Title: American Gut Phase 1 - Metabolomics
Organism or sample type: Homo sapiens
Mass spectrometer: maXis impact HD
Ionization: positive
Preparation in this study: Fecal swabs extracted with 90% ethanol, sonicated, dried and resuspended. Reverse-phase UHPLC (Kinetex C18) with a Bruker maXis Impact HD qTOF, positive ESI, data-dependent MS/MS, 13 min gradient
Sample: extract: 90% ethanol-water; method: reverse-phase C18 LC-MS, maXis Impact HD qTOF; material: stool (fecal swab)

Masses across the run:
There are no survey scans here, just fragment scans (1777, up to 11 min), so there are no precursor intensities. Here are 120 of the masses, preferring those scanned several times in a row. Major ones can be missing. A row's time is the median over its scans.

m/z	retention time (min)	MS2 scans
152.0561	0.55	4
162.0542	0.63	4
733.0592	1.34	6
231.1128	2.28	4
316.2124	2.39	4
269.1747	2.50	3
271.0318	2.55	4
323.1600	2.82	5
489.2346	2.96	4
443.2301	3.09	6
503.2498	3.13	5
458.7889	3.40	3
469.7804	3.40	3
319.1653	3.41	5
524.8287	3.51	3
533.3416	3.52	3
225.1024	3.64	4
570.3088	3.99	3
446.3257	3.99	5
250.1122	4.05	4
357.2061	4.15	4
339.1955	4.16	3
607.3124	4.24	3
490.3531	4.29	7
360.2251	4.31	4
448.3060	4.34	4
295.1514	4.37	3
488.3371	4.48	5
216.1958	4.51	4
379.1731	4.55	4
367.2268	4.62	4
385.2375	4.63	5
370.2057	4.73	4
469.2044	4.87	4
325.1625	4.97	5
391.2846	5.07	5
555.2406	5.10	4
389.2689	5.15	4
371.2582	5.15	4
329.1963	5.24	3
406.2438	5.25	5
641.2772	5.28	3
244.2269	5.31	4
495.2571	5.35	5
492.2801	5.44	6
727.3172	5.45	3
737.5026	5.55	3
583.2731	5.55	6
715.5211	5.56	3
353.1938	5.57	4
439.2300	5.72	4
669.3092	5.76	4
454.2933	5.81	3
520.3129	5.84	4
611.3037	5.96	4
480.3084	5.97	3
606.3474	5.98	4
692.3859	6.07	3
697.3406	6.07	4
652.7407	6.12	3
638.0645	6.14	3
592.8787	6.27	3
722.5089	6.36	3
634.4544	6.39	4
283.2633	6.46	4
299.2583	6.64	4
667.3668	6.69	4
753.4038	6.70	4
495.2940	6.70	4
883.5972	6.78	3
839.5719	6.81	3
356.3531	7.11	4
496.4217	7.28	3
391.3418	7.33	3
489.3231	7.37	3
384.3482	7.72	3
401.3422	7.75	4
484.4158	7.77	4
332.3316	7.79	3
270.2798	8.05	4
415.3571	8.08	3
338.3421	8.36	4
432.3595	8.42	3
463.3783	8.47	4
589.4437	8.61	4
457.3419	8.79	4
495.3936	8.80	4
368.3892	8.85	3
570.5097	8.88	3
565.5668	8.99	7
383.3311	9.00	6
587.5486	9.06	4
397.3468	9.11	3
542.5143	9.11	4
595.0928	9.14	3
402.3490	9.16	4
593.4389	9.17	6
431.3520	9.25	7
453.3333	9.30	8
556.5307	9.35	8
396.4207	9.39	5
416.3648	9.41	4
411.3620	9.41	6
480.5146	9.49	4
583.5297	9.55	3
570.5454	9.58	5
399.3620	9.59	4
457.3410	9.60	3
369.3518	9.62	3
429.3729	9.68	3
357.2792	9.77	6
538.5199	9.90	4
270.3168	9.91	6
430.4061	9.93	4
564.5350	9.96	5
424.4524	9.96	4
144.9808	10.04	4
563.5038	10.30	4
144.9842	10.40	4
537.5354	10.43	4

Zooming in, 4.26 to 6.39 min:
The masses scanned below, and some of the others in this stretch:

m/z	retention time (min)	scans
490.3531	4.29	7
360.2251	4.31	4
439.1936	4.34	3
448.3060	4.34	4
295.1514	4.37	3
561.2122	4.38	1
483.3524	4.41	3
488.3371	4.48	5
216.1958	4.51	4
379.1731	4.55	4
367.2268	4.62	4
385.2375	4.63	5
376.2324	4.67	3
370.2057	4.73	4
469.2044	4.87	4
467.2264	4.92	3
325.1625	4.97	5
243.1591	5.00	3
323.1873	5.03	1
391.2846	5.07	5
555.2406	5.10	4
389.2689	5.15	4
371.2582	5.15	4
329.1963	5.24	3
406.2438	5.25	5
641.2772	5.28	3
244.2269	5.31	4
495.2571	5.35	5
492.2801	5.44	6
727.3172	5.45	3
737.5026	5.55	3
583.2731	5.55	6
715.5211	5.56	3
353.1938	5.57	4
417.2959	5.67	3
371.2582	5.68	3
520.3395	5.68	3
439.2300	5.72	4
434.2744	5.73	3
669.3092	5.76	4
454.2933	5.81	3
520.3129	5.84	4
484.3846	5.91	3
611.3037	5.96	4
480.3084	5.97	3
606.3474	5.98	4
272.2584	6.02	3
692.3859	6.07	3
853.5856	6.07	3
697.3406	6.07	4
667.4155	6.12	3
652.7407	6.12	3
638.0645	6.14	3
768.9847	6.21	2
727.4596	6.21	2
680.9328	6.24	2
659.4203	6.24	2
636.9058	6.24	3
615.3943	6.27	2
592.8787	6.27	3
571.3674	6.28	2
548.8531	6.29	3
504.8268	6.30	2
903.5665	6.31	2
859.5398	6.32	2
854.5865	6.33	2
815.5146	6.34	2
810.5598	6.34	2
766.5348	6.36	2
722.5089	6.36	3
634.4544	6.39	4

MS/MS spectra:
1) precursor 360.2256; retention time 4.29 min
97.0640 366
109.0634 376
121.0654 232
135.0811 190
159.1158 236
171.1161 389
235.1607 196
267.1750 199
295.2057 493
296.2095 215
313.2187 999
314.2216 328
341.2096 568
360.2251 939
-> Low-mass fragments fit 171.1161 C13H15+, 159.1158 C12H15+, 135.0811 C9H11O+, 121.0654 C8H9O+. No confident formula. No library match.

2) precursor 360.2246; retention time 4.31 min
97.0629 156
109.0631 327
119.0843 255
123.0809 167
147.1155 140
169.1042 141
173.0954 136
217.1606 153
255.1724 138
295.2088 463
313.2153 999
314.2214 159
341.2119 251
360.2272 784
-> Low-mass fragments fit 123.0809 C8H11O+. No confident formula. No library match.

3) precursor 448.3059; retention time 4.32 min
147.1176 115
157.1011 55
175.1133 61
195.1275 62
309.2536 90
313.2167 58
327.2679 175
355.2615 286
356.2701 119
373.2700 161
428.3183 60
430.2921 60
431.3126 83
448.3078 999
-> The ion is C26H42NO5+.

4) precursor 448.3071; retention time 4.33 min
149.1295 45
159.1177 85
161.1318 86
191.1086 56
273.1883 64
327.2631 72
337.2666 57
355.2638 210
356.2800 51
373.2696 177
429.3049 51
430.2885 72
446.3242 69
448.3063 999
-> Tentative composition C26H42NO5+.

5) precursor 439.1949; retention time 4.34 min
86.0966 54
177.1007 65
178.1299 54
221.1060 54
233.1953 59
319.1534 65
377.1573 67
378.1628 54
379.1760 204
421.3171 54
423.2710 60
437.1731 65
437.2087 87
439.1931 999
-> Low-mass fragments fit 86.0966 C5H12N+. No confident formula. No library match.

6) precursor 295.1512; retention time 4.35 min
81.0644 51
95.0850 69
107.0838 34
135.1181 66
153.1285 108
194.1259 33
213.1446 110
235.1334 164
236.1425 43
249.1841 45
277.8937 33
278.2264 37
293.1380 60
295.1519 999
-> Tentative composition C14H24NaO5+.

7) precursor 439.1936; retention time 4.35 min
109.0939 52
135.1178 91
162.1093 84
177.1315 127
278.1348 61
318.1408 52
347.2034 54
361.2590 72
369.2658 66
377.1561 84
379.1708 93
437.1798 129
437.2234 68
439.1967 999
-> Mass differences fit C2H4O2 to 379.1708. No confident formula. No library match.

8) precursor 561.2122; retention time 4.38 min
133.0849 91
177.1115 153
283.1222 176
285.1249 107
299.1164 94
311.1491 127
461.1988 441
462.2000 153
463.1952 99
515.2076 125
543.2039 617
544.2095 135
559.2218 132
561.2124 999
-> Mass differences fit CH2O2 to 515.2076. Ranked ion formulas (unconfirmed): C31H34N2O6P+ 0.16. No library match.

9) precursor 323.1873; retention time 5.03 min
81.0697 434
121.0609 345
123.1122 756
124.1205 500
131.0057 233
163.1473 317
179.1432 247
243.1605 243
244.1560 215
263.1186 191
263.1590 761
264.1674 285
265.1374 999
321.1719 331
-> Low-mass fragments fit 163.1473 C12H19+, 81.0697 C6H9+. No confident formula. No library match.

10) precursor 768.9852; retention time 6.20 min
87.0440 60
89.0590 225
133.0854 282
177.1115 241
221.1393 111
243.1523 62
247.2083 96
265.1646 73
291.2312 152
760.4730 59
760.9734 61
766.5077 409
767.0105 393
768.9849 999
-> Low-mass fragments fit 89.0590 C4H9O2+, 87.0440 C4H7O2+. No confident formula. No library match.

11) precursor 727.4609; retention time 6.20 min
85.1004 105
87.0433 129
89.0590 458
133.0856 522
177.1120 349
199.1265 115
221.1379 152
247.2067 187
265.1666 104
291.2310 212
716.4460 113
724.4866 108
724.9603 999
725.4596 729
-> Low-mass fragments fit 89.0590 C4H9O2+, 87.0433 C4H7O2+, 85.1004 C6H13+. No confident formula. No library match.

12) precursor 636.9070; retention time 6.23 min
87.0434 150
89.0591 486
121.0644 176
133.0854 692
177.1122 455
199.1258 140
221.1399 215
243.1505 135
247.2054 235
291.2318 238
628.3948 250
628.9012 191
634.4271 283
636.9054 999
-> Low-mass fragments fit 89.0591 C4H9O2+, 87.0434 C4H7O2+. No confident formula. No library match.

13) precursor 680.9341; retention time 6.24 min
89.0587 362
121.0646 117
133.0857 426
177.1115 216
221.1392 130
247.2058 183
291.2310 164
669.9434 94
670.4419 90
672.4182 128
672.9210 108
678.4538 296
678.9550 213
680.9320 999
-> Low-mass fragments fit 89.0587 C4H9O2+. No confident formula. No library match.

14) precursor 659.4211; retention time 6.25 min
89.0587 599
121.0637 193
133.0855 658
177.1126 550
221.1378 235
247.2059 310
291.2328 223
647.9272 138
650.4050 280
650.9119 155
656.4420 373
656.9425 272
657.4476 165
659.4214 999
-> Low-mass fragments fit 89.0587 C4H9O2+. Ranked ion formulas (unconfirmed): C31H63O14+ 0.17. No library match.

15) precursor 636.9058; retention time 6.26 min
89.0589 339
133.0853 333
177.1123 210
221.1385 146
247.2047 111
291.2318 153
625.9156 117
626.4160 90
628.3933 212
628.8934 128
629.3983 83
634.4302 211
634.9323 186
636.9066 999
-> Low-mass fragments fit 89.0589 C4H9O2+. No confident formula. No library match.

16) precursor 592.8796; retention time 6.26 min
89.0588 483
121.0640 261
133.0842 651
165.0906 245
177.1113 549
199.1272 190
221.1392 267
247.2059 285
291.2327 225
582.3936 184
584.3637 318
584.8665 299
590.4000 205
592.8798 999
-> Low-mass fragments fit 89.0588 C4H9O2+. No confident formula. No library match.

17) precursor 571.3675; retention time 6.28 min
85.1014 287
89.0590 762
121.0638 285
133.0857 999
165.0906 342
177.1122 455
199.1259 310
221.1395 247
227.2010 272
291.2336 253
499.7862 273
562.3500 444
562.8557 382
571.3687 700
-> The ion is C27H55O12+. This scan alone may not settle the call.
Peaks:
m/z 571.3687 precursor
m/z 227.2010 C14H27O2+
m/z 177.1122 C8H17O4+
m/z 165.0906 C10H13O2+
m/z 133.0857 C6H13O3+
m/z 121.0638 C8H9O+
m/z 89.0590 C4H9O2+
m/z 85.1014 C6H13+

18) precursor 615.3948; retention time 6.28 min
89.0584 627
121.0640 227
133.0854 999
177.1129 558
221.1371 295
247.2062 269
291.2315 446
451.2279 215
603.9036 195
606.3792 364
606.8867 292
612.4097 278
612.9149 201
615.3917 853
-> Tentative composition C29H59O13+. This scan alone may not settle the call.

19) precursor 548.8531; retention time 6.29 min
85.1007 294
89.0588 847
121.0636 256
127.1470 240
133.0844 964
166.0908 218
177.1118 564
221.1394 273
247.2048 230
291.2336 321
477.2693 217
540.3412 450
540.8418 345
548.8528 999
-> Low-mass fragments fit 127.1470 C9H19+, 89.0588 C4H9O2+, 85.1007 C6H13+. No confident formula. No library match.

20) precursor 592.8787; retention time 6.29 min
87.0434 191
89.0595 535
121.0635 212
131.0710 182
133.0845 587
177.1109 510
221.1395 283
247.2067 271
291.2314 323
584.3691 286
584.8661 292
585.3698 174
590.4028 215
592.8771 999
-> Low-mass fragments fit 131.0710 C6H11O3+, 89.0595 C4H9O2+, 87.0434 C4H7O2+. No confident formula. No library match.

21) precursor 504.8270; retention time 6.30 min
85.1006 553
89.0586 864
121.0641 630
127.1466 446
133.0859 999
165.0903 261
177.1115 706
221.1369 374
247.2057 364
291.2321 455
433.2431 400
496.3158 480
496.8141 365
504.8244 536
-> Low-mass fragments fit 133.0859 C6H13O3+, 89.0586 C4H9O2+, 85.1006 C6H13+. No confident formula. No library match.

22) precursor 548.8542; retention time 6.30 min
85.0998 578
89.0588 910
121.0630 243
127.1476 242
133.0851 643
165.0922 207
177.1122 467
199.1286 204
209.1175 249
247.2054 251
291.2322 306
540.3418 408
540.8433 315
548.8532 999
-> Low-mass fragments fit 127.1476 C9H19+, 89.0588 C4H9O2+. No confident formula. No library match.

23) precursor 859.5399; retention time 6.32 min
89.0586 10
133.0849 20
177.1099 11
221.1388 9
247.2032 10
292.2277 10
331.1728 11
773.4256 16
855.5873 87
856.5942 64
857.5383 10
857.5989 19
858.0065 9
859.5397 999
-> Tentative composition C43H80NaO15+.

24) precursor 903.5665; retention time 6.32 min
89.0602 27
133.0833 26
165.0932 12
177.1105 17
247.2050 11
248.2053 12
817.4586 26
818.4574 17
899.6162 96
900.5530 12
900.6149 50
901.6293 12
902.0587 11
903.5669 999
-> Tentative composition C45H84NaO16+. This ion alone may not settle the call.

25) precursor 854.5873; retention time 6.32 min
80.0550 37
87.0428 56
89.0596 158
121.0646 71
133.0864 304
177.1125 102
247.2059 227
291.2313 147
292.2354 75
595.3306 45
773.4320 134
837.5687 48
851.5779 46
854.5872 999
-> Likely formula C43H80O15 ([M+NH4]+, ion C43H84NO15+).
Chance of each structure for C43H80O15 [M+NH4]+:
CCCCCCCCCc1ccc(OCCOCCOCCOCCOCCOCCOCCOCCOCCOCCOCCOCCOCCOCCO)cc1 0.41
CCCCCCC(C)(C)c1ccc(OCCOCCOCCOCCOCCOCCOCCOCCOCCOCCOCCOCCOCCOCCO)cc1 0.19
not listed 0.40
Peaks:
m/z 854.5872 precursor
m/z 595.3306 C28H51O13+
m/z 291.2313 C19H31O2+
m/z 247.2059 C17H27O+
m/z 177.1125 C8H17O4+
m/z 133.0864 C6H13O3+
m/z 121.0646 C8H9O+
m/z 89.0596 C4H9O2+

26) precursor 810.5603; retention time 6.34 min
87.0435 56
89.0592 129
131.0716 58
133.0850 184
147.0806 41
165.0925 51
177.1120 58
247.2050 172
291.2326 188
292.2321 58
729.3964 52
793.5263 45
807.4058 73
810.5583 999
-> Tentatively CCCCCCCCCc1ccc(OCCOCCOCCOCCOCCOCCOCCOCCOCCOCCOCCOCCOCCO)cc1 or a related isomer (C41H76O14, [M+NH4]+).
Chance of each structure for C41H76O14 [M+NH4]+:
CCCCCCCCCc1ccc(OCCOCCOCCOCCOCCOCCOCCOCCOCCOCCOCCOCCOCCO)cc1 0.22
CCCCCCC(C)(C)c1ccc(OCCOCCOCCOCCOCCOCCOCCOCCOCCOCCOCCOCCOCCO)cc1 0.05
CCC(C)CCC(CC)c1ccc(OCCOCCOCCOCCOCCOCCOCCOCCOCCOCCOCCOCCOCCO)cc1 0.05
CCCCCC(C)(CC)c1ccc(OCCOCCOCCOCCOCCOCCOCCOCCOCCOCCOCCOCCOCCO)cc1 0.03
not listed 0.65
Peaks:
m/z 810.5583 precursor
m/z 793.5263 C41H77O14+
m/z 291.2326 C19H31O2+
m/z 247.2050 C17H27O+
m/z 177.1120 C8H17O4+
m/z 147.0806 C10H11O+
m/z 133.0850 C6H13O3+
m/z 89.0592 C4H9O2+
m/z 87.0435 C4H7O2+

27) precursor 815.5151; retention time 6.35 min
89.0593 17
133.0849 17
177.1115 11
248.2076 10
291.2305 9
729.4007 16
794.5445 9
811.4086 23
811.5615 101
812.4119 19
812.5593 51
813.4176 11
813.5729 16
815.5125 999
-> Appears at about the same time as scan 26, and together they fit one molecule, C41H76O14, as [M+NH4]+ there and [M+Na]+ here. That would make the ion C41H76NaO14+.

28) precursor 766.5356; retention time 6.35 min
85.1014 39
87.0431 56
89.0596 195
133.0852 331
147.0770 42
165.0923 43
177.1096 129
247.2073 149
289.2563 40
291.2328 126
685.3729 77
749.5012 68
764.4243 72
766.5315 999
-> Tentative composition C39H76NO13+.
Chance of each structure for C39H72O13 [M+NH4]+:
CCCCCCCCCc1ccc(OCCOCCOCCOCCOCCOCCOCCOCCOCCOCCOCCOCCO)cc1 0.48
not listed 0.52
Peaks:
m/z 766.5315 precursor
m/z 749.5012 C39H73O13+
m/z 291.2328 C19H31O2+
m/z 133.0852 C6H13O3+
m/z 89.0596 C4H9O2+
m/z 87.0431 C4H7O2+
m/z 85.1014 C6H13+

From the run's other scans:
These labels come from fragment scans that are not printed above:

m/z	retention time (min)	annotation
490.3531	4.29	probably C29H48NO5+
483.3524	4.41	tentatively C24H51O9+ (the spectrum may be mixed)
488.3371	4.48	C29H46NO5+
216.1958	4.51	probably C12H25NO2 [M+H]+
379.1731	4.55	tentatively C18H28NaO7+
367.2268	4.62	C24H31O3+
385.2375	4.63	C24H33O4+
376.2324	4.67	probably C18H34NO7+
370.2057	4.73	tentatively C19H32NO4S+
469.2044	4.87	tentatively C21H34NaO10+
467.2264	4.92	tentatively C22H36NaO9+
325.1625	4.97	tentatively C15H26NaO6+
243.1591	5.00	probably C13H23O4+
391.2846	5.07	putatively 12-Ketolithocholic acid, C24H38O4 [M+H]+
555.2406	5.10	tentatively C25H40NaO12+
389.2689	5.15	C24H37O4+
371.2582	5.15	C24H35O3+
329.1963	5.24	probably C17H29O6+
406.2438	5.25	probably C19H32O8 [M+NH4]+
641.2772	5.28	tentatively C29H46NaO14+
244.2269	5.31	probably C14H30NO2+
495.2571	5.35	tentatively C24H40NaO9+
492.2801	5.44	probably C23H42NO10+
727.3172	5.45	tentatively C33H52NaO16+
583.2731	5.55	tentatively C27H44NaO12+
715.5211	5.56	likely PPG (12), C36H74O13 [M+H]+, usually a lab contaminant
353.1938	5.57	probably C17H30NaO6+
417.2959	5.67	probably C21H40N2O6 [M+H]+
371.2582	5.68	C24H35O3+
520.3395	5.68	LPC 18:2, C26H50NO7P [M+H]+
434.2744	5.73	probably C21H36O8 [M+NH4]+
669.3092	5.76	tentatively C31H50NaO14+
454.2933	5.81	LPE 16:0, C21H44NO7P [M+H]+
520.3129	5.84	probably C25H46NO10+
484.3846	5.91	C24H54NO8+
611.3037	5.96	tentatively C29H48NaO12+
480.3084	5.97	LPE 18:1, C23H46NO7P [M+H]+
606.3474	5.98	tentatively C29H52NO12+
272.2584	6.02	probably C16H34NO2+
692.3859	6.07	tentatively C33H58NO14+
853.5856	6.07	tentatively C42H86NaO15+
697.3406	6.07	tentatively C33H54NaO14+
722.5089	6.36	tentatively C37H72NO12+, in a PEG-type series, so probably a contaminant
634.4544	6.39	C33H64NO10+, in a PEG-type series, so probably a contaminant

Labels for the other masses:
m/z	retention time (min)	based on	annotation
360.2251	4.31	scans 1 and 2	no label
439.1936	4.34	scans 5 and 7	no label
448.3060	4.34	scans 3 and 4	probably C26H42NO5+
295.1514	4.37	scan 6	tentatively C14H24NaO5+
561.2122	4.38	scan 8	no label
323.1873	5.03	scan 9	no label
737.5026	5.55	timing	probably [M+Na]+ of the molecule that gives 715.5211 (likely PPG (12)), usually a lab contaminant
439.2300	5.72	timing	probably [M+Na]+ of the molecule that gives 434.2744 (C21H36O8)
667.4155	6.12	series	likely a PEG-type polymer or detergent, one of a series with steps of C2H4O
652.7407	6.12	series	likely a PEG-type polymer or detergent, one of a series with steps of C2H4O
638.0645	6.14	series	likely a PEG-type polymer or detergent, one of a series with steps of C2H4O
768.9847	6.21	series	likely a PEG-type polymer or detergent, one of a series with steps of C2H4O
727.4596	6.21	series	likely a PEG-type polymer or detergent, one of a series with steps of C2H4O
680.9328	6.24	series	likely a PEG-type polymer or detergent, one of a series with steps of C2H4O
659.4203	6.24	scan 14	no label
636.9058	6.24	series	likely a PEG-type polymer or detergent, one of a series with steps of C2H4O
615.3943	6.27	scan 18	tentatively C29H59O13+
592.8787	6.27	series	likely a PEG-type polymer or detergent, one of a series with steps of C2H4O
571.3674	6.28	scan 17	probably C27H55O12+
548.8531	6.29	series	likely a PEG-type polymer or detergent, one of a series with steps of C2H4O
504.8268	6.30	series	likely a PEG-type polymer or detergent, one of a series with steps of C2H4O
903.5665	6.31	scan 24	tentatively C45H84NaO16+, in a PEG-type series, so probably a contaminant
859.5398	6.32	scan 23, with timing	probably [M+Na]+ of the molecule that gives 854.5865 (C43H80O15), in a PEG-type series, so probably a contaminant
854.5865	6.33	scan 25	probably C43H80O15 [M+NH4]+, in a PEG-type series, so probably a contaminant
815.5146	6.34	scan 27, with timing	probably [M+Na]+ of the molecule that gives 810.5598 (C41H76O14), usually a lab contaminant
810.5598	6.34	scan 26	tentatively CCCCCCCCCc1ccc(OCCOCCOCCOCCOCCOCCOCCOCCOCCOCCOCCOCCOCCO)cc1 or an isomer, C41H76O14 [M+NH4]+, usually a lab contaminant
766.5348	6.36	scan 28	tentatively C39H76NO13+, in a PEG-type series, so probably a contaminant

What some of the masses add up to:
- At 5.56 min, 2 masses probably come from one molecule, likely PPG (12) (C36H74O13), usually a lab contaminant: 715.5211 [M+H]+ and 737.5026 [M+Na]+.
- At 5.73 min, 2 masses probably come from one molecule, C21H36O8: 434.2744 [M+NH4]+ and 439.2300 [M+Na]+.
- At 6.33 min, 2 masses probably come from one molecule, C43H80O15, in a PEG-type series, so probably a contaminant: 854.5865 [M+NH4]+ and 859.5398 [M+Na]+.
- At 6.34 min, 2 masses probably come from one molecule, tentatively CCCCCCCCCc1ccc(OCCOCCOCCOCCOCCOCCOCCOCCOCCOCCOCCOCCOCCO)cc1 or an isomer (C41H76O14), usually a lab contaminant: 810.5598 [M+NH4]+ and 815.5146 [M+Na]+.